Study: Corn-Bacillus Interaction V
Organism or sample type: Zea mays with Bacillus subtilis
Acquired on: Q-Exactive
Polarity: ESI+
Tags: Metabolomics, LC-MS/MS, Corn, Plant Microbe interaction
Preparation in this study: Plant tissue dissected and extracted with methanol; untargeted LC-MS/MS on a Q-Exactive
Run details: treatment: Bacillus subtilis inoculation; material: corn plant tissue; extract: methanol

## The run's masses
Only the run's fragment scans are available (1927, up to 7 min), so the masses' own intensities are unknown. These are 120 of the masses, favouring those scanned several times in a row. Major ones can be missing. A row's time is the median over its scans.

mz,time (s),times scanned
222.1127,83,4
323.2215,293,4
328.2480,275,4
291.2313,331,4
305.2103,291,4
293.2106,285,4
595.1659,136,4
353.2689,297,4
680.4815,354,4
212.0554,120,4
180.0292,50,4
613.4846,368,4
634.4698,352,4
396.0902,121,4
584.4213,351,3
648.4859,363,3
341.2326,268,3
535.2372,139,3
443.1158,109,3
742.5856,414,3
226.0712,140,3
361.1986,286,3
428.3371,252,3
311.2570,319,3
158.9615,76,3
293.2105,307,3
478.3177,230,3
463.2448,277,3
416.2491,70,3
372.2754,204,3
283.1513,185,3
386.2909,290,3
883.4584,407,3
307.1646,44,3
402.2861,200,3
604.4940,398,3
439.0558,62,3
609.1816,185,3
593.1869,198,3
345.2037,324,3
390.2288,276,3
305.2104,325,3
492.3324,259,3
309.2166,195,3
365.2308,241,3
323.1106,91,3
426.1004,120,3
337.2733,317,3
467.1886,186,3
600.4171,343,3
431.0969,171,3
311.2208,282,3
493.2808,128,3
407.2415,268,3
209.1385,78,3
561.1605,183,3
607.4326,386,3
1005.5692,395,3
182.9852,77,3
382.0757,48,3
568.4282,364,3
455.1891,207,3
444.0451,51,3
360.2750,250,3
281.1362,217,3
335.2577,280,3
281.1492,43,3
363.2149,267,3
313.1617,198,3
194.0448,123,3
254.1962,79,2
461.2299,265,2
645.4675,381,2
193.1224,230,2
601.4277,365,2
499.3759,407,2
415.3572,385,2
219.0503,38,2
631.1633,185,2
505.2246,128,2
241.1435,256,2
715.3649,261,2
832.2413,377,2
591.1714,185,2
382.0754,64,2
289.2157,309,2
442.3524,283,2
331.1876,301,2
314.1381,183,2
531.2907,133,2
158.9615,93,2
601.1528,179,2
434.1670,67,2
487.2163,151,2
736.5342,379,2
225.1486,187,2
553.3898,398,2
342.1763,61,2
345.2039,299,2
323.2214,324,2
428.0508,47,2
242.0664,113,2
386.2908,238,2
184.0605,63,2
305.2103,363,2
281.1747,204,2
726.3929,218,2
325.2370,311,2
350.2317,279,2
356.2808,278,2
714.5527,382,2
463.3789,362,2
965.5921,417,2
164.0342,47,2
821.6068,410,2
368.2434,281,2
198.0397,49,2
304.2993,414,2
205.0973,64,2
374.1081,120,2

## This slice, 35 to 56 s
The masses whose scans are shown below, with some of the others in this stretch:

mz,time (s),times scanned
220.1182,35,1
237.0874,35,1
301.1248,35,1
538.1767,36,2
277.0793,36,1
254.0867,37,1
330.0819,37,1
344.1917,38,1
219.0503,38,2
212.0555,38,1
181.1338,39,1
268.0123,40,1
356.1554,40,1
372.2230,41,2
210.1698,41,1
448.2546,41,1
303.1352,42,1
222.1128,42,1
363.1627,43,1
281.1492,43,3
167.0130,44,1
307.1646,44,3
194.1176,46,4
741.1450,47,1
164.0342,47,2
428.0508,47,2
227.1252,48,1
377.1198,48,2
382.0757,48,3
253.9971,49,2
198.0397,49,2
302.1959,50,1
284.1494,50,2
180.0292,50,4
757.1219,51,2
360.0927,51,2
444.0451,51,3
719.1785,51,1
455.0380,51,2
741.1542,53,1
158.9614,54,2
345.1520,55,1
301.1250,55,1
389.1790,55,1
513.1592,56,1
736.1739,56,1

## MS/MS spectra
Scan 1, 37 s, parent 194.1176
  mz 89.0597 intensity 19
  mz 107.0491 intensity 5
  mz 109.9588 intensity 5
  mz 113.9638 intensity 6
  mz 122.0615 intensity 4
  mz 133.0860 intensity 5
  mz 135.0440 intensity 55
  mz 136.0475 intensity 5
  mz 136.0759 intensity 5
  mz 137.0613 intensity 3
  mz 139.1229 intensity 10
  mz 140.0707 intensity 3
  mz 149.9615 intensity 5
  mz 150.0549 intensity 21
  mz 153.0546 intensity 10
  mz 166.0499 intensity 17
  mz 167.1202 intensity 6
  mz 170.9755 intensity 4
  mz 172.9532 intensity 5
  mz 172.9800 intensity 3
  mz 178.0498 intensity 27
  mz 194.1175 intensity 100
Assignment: Ion formula probably C11H16NO2+.
Peak formulas, by exact mass:
- 194.1175: C11H16NO2+ (precursor)
- 150.0549: C8H8NO2+ (loss of C3H8)
- 140.0707: C7H10NO2+ (loss of C4H6)
- 136.0759: C8H10NO+ (loss of C3H6O)
- 135.0440: C8H7O2+ (loss of C3H9N)
- 107.0491: C7H7O+ (loss of C4H9NO)

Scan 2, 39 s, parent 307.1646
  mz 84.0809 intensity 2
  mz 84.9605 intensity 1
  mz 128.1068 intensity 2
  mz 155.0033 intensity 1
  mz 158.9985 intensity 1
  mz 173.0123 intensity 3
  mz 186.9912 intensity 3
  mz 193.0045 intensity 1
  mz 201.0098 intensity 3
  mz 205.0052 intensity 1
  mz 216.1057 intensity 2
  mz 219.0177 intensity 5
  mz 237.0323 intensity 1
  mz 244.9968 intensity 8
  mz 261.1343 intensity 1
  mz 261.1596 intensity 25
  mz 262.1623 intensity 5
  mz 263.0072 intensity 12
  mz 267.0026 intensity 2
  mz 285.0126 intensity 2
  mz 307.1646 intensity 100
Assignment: Probably not a sample metabolite as such: calcium adduct ion, CaC10H27N4O4+.

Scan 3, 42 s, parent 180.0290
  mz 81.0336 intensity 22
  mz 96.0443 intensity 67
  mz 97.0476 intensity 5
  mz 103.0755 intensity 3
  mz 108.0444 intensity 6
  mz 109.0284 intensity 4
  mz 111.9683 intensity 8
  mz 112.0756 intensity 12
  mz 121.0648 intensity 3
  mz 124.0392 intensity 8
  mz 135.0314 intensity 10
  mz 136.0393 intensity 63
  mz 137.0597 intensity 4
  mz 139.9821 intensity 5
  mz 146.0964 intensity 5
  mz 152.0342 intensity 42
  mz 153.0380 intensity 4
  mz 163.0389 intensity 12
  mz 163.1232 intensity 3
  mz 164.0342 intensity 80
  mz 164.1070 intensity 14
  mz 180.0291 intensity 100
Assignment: Ion formula C8H6NO4+; adduct and structure open.
Peak formulas, by exact mass:
- 180.0291: C8H6NO4+ (precursor)
- 152.0342: C7H6NO3+ (loss of CO)
- 136.0393: C7H6NO2+ (loss of CO2)
- 135.0314: C7H5NO2+•
- 124.0392: C6H6NO2+ (loss of C2O2)
- 109.0284: C6H5O2+ (loss of C2HNO2)
- 108.0444: C6H6NO+ (loss of C2O3)
- 96.0443: C5H6NO+ (loss of C3O3)
- 81.0336: C5H5O+ (loss of C3HNO3)
Candidates, with the chance of each:
- 7-hydroxy-4H-1,4-benzoxazine-2,3-dione, O=c1[nH]c2ccc(O)cc2oc1=O as [M+H]+, p=9%
- TRIBOA, O=C1C(O)Oc2cc(O)ccc2N1O as [M+H-H2O]+, p=6%
- other, p=85%

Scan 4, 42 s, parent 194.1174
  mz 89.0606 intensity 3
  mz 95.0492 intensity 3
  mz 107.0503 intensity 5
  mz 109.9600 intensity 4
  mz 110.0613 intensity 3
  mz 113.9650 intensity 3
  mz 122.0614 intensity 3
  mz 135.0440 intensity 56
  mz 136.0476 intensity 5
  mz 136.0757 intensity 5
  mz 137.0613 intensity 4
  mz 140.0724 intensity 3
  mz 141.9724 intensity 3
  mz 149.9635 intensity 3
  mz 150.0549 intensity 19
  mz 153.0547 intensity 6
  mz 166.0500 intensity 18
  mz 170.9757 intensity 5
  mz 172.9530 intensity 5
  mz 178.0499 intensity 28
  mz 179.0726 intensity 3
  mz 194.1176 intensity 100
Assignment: Ion C11H16NO2+, likely [M+H]+ of C11H15NO2; structure open.
Peak formulas, by exact mass:
- 194.1176: C11H16NO2+ (precursor)
- 150.0549: C8H8NO2+ (loss of C3H8)
- 136.0757: C8H10NO+ (loss of C3H6O)
- 135.0440: C8H7O2+ (loss of C3H9N)
- 95.0492: C6H7O+ (loss of C5H9NO)

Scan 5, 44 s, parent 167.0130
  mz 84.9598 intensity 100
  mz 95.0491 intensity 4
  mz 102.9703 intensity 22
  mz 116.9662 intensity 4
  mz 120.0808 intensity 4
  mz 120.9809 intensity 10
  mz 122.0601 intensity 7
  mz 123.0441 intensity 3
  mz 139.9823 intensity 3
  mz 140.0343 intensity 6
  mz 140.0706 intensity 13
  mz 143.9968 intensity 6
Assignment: Reads as inorganic or metal-containing ion.

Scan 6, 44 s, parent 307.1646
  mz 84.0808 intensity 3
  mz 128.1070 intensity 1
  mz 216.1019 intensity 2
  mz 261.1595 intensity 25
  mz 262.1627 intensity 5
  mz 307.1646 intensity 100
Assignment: Ion formula probably C16H23N2O4+. A better scan would help confirm this.
Peak formulas, by exact mass:
- 307.1646: C16H23N2O4+ (precursor)
- 261.1595: C15H21N2O2+ (loss of CH2O2)
- 216.1019: C13H14NO2+ (loss of C3H9NO2)
- 128.1070: C7H14NO+
- 84.0808: C5H10N+

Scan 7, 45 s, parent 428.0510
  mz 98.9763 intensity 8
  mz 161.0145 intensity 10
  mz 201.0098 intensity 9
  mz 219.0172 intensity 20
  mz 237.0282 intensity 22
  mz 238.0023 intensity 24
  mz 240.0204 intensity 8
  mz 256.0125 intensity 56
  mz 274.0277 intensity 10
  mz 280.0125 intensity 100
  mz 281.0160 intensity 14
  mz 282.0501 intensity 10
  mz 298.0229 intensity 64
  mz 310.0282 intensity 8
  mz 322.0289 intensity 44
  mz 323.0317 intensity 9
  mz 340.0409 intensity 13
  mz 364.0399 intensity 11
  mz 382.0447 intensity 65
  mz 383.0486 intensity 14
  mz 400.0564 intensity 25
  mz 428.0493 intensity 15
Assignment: Reads as metal adduct ion.

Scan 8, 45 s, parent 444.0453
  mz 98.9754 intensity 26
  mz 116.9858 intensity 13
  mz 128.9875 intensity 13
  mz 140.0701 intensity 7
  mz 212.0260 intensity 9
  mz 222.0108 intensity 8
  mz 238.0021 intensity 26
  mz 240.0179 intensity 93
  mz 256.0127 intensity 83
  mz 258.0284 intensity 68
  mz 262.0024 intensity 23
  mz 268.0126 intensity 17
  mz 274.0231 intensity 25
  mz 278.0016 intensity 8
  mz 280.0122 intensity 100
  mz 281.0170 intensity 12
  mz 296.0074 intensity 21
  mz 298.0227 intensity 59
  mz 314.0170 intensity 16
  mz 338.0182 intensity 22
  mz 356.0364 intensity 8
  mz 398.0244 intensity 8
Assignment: Reads as metal adduct ion.

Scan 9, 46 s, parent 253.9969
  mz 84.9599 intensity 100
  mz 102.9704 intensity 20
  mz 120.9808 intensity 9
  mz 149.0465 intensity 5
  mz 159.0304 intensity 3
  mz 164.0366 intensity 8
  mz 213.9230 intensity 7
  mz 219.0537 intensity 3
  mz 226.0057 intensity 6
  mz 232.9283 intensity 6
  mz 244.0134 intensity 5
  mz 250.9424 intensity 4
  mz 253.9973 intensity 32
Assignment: Reads as metal adduct ion. A better scan would help confirm this.

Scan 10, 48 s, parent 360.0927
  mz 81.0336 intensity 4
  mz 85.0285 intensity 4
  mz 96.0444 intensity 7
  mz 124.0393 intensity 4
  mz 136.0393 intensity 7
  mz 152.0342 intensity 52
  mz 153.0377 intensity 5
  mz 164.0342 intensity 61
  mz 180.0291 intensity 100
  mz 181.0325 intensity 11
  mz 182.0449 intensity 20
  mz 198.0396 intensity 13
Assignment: Tentatively TRIBOA-glucoside, O=C1C(OC2OC(CO)C(O)C(O)C2O)Oc2cc(O)ccc2N1O or a related isomer (C14H17NO10, [M+H]+).
Peak formulas, by exact mass:
- 198.0396: C8H8NO5+
- 182.0449: C8H8NO4+
- 180.0291: C8H6NO4+
- 164.0342: C8H6NO3+
- 152.0342: C7H6NO3+
- 136.0393: C7H6NO2+
- 96.0444: C5H6NO+
- 85.0285: C4H5O2+

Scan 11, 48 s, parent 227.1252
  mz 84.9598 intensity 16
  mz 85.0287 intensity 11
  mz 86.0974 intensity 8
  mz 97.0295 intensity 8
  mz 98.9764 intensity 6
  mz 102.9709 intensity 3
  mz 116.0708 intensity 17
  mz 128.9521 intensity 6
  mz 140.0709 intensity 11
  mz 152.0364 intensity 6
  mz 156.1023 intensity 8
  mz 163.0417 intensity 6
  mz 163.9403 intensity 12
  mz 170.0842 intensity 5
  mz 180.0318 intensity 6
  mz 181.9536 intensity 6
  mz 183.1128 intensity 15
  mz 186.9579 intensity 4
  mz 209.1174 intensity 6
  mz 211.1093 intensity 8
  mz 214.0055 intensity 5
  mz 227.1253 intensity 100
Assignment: Fragments with one fitting formula: 156.1023 C8H14NO2+. No formula scored well. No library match.

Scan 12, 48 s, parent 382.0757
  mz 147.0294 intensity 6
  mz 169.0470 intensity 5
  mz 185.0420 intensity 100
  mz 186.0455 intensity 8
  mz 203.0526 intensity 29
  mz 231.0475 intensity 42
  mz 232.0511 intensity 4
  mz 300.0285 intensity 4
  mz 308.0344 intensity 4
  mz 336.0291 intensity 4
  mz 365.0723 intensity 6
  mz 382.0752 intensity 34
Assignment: Appears at about the same time as scan 10, and the two masses fit one molecule, C14H17NO10, as [M+H]+ there and [M+Na]+ here. The ion is then C14H17NNaO10+.
Peak formulas, by exact mass:
- 382.0752: C14H17NNaO10+ (precursor)
- 231.0475: C7H12NaO7+
- 203.0526: C6H12NaO6+
- 185.0420: C6H10NaO5+
- 169.0470: C6H10NaO4+
- 147.0294: C5H7O5+

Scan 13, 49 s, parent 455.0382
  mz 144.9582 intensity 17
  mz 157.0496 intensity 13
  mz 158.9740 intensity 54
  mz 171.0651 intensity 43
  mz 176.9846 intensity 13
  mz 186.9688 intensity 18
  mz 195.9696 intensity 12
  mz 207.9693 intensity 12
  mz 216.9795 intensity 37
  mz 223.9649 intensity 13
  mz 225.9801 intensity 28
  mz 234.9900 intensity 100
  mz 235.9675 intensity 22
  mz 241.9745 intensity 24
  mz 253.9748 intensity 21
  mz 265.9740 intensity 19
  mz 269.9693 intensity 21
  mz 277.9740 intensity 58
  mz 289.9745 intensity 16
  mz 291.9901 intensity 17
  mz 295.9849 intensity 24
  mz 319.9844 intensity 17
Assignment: Reads as inorganic or metal-containing ion.

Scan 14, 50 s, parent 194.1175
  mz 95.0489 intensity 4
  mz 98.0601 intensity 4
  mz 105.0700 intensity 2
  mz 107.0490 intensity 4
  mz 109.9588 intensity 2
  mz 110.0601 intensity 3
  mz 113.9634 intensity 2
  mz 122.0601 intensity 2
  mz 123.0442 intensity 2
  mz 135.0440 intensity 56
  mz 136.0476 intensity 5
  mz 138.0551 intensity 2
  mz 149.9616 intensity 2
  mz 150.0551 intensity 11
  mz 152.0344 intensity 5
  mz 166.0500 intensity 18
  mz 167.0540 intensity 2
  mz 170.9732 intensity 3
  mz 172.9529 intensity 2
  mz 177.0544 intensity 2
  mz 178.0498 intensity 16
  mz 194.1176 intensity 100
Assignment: Ion C11H16NO2+, likely [M+H]+ of C11H15NO2; structure open.
Peak formulas, by exact mass:
- 194.1176: C11H16NO2+ (precursor)
- 150.0551: C8H8NO2+ (loss of C3H8)
- 135.0440: C8H7O2+ (loss of C3H9N)
- 110.0601: C6H8NO+ (loss of C5H8O)
- 107.0490: C7H7O+ (loss of C4H9NO)
- 98.0601: C5H8NO+ (loss of C6H8O)
- 95.0489: C6H7O+ (loss of C5H9NO)

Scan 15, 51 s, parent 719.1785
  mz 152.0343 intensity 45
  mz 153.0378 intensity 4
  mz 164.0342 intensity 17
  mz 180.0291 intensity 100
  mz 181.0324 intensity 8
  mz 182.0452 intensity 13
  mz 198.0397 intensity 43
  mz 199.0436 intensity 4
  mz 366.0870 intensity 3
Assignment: Appears at about the same time as scan 10, and the two masses fit one molecule, C14H17NO10, as [M+H]+ there and [2M+H]+ here. The ion is then C28H35N2O20+.
Peak formulas, by exact mass:
- 198.0397: C8H8NO5+
- 182.0452: C8H8NO4+
- 180.0291: C8H6NO4+
- 164.0342: C8H6NO3+
- 152.0343: C7H6NO3+

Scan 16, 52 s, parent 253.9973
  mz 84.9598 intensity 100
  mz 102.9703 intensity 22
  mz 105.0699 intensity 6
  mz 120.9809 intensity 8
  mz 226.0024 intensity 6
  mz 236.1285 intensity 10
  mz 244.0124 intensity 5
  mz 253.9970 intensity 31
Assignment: Reads as metal adduct ion. A better scan would help confirm this.

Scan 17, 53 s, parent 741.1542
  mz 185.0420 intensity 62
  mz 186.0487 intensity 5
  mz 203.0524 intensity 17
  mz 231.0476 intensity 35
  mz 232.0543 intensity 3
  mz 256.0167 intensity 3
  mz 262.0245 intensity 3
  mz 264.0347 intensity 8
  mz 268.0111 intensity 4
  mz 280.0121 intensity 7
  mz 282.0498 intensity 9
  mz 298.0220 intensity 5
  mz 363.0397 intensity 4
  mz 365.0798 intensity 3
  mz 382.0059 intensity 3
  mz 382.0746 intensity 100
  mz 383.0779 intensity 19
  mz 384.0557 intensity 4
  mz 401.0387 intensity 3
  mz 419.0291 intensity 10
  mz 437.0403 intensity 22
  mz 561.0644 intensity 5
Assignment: Ion formula probably C28H34N2NaO20+. Another ion of the same compound would help confirm this.
Peak formulas, by exact mass:
- 264.0347: C8H10NO9+
- 231.0476: C7H12NaO7+
- 203.0524: C6H12NaO6+
- 185.0420: C6H10NaO5+

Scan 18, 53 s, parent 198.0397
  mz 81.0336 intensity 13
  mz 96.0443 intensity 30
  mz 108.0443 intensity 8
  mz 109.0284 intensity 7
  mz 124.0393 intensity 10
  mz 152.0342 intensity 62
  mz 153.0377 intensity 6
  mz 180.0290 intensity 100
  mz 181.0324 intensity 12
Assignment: Ion formula C8H8NO5+; adduct and structure open.
Peak formulas, by exact mass:
- 180.0290: C8H6NO4+ (loss of H2O)
- 152.0342: C7H6NO3+ (loss of CH2O2)
- 124.0393: C6H6NO2+ (loss of C2H2O3)
- 109.0284: C6H5O2+ (loss of C2H3NO3)
- 108.0443: C6H6NO+ (loss of C2H2O4)
- 96.0443: C5H6NO+
- 81.0336: C5H5O+

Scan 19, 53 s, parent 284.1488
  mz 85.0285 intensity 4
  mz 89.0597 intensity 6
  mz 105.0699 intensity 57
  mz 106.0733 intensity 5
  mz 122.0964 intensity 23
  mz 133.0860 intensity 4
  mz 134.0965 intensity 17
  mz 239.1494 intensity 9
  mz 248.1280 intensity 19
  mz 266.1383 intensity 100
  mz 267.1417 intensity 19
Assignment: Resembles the [M+H]+ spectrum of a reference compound (OCC(O)C(O)C(O)C(CO)NCCc1ccccc1, m/z 286.1649); the precursor differs by -H2. (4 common, 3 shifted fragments) That gives C14H21NO5 ([M+H]+). Probably two fewer hydrogens (one more ring or double bond); the site is not known. The formula is firmer than the structure.
Peak formulas, by exact mass:
- 266.1383: C14H20NO4+ (loss of H2O)
- 248.1280: C14H18NO3+ (loss of 2 H2O)
- 134.0965: C9H12N+
- 122.0964: C8H12N+
- 105.0699: C8H9+

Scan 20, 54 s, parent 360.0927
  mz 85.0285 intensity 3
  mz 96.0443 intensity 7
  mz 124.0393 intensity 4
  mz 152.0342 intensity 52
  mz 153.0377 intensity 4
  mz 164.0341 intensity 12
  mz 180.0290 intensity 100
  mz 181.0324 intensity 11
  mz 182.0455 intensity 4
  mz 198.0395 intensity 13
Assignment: Tentatively TRIBOA-glucoside, O=C1C(OC2OC(CO)C(O)C(O)C2O)Oc2cc(O)ccc2N1O or a related isomer (C14H17NO10, [M+H]+).
Peak formulas, by exact mass:
- 198.0395: C8H8NO5+
- 180.0290: C8H6NO4+
- 164.0341: C8H6NO3+
- 152.0342: C7H6NO3+
- 96.0443: C5H6NO+

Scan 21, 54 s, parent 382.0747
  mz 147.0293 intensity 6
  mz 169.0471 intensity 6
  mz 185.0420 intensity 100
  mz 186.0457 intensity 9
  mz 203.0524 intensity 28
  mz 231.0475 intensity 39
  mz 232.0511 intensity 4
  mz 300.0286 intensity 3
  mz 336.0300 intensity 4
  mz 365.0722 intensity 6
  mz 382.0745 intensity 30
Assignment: Appears at about the same time as scan 10, and the two masses fit one molecule, C14H17NO10, as [M+H]+ there and [M+Na]+ here. That would make the ion C14H17NNaO10+.
Peak formulas, by exact mass:
- 382.0745: C14H17NNaO10+ (precursor)
- 231.0475: C7H12NaO7+
- 203.0524: C6H12NaO6+
- 185.0420: C6H10NaO5+
- 169.0471: C6H10NaO4+
- 147.0293: C5H7O5+

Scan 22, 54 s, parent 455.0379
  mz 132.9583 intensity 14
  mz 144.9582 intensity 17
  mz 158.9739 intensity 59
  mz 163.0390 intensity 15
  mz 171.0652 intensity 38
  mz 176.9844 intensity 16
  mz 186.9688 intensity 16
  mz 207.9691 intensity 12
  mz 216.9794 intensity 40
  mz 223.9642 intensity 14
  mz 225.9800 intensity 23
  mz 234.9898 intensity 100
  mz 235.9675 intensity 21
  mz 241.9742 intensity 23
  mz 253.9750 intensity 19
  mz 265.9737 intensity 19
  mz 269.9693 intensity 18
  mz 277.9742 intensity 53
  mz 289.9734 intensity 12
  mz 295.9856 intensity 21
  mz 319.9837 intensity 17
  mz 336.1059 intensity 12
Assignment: Reads as inorganic or metal-containing ion.

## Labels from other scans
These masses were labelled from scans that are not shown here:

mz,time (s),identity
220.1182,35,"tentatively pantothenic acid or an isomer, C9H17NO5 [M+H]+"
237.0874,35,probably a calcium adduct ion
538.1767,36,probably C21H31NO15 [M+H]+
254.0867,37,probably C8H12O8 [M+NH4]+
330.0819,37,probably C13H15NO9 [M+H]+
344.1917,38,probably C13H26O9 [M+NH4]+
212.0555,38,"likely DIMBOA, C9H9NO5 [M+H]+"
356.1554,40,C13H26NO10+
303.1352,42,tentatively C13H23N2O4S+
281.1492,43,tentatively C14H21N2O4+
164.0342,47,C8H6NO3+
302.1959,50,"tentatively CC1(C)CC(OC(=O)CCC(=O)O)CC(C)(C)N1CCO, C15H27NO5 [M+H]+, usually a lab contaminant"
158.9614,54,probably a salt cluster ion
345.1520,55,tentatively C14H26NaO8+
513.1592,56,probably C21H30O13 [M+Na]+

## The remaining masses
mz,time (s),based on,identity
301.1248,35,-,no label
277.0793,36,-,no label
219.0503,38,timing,probably [M+H-H2O]+ of the molecule that gives 254.0867 (C8H12O8)
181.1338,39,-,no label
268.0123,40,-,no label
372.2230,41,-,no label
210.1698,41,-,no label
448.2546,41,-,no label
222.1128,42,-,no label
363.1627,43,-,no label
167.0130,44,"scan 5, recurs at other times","probably an inorganic or metal-containing ion (perhaps background, or a peak's tail)"
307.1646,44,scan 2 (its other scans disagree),probably a calcium adduct ion
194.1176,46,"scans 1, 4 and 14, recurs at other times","probably C11H15NO2 [M+H]+ (perhaps background, or a peak's tail)"
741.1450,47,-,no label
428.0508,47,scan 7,probably a metal adduct ion
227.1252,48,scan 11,no label
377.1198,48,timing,probably [M+NH4]+ of the molecule that gives 360.0927 (tentatively TRIBOA-glucoside or an isomer)
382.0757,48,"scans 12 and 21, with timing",probably [M+Na]+ of the molecule that gives 360.0927 (tentatively TRIBOA-glucoside or an isomer)
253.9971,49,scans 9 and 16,probably a metal adduct ion
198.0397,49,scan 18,C8H8NO5+
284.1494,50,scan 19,probably C14H21NO5 [M+H]+
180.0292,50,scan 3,C8H6NO4+
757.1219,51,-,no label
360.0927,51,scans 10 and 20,"tentatively TRIBOA-glucoside or an isomer, C14H17NO10 [M+H]+"
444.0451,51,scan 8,probably a metal adduct ion
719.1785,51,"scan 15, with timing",probably [2M+H]+ of the molecule that gives 360.0927 (tentatively TRIBOA-glucoside or an isomer)
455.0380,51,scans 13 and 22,probably an inorganic or metal-containing ion
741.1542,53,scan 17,tentatively C28H34N2NaO20+
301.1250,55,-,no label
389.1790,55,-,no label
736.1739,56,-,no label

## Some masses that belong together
- At 37 s, 2 masses probably come from one molecule, C8H12O8: 254.0867 [M+NH4]+ and 219.0503 [M+H-H2O]+.
- At 51 s, 4 masses probably come from one molecule, tentatively TRIBOA-glucoside or an isomer (C14H17NO10): 360.0927 [M+H]+, 382.0757 [M+Na]+, 377.1198 [M+NH4]+ and 719.1785 [2M+H]+.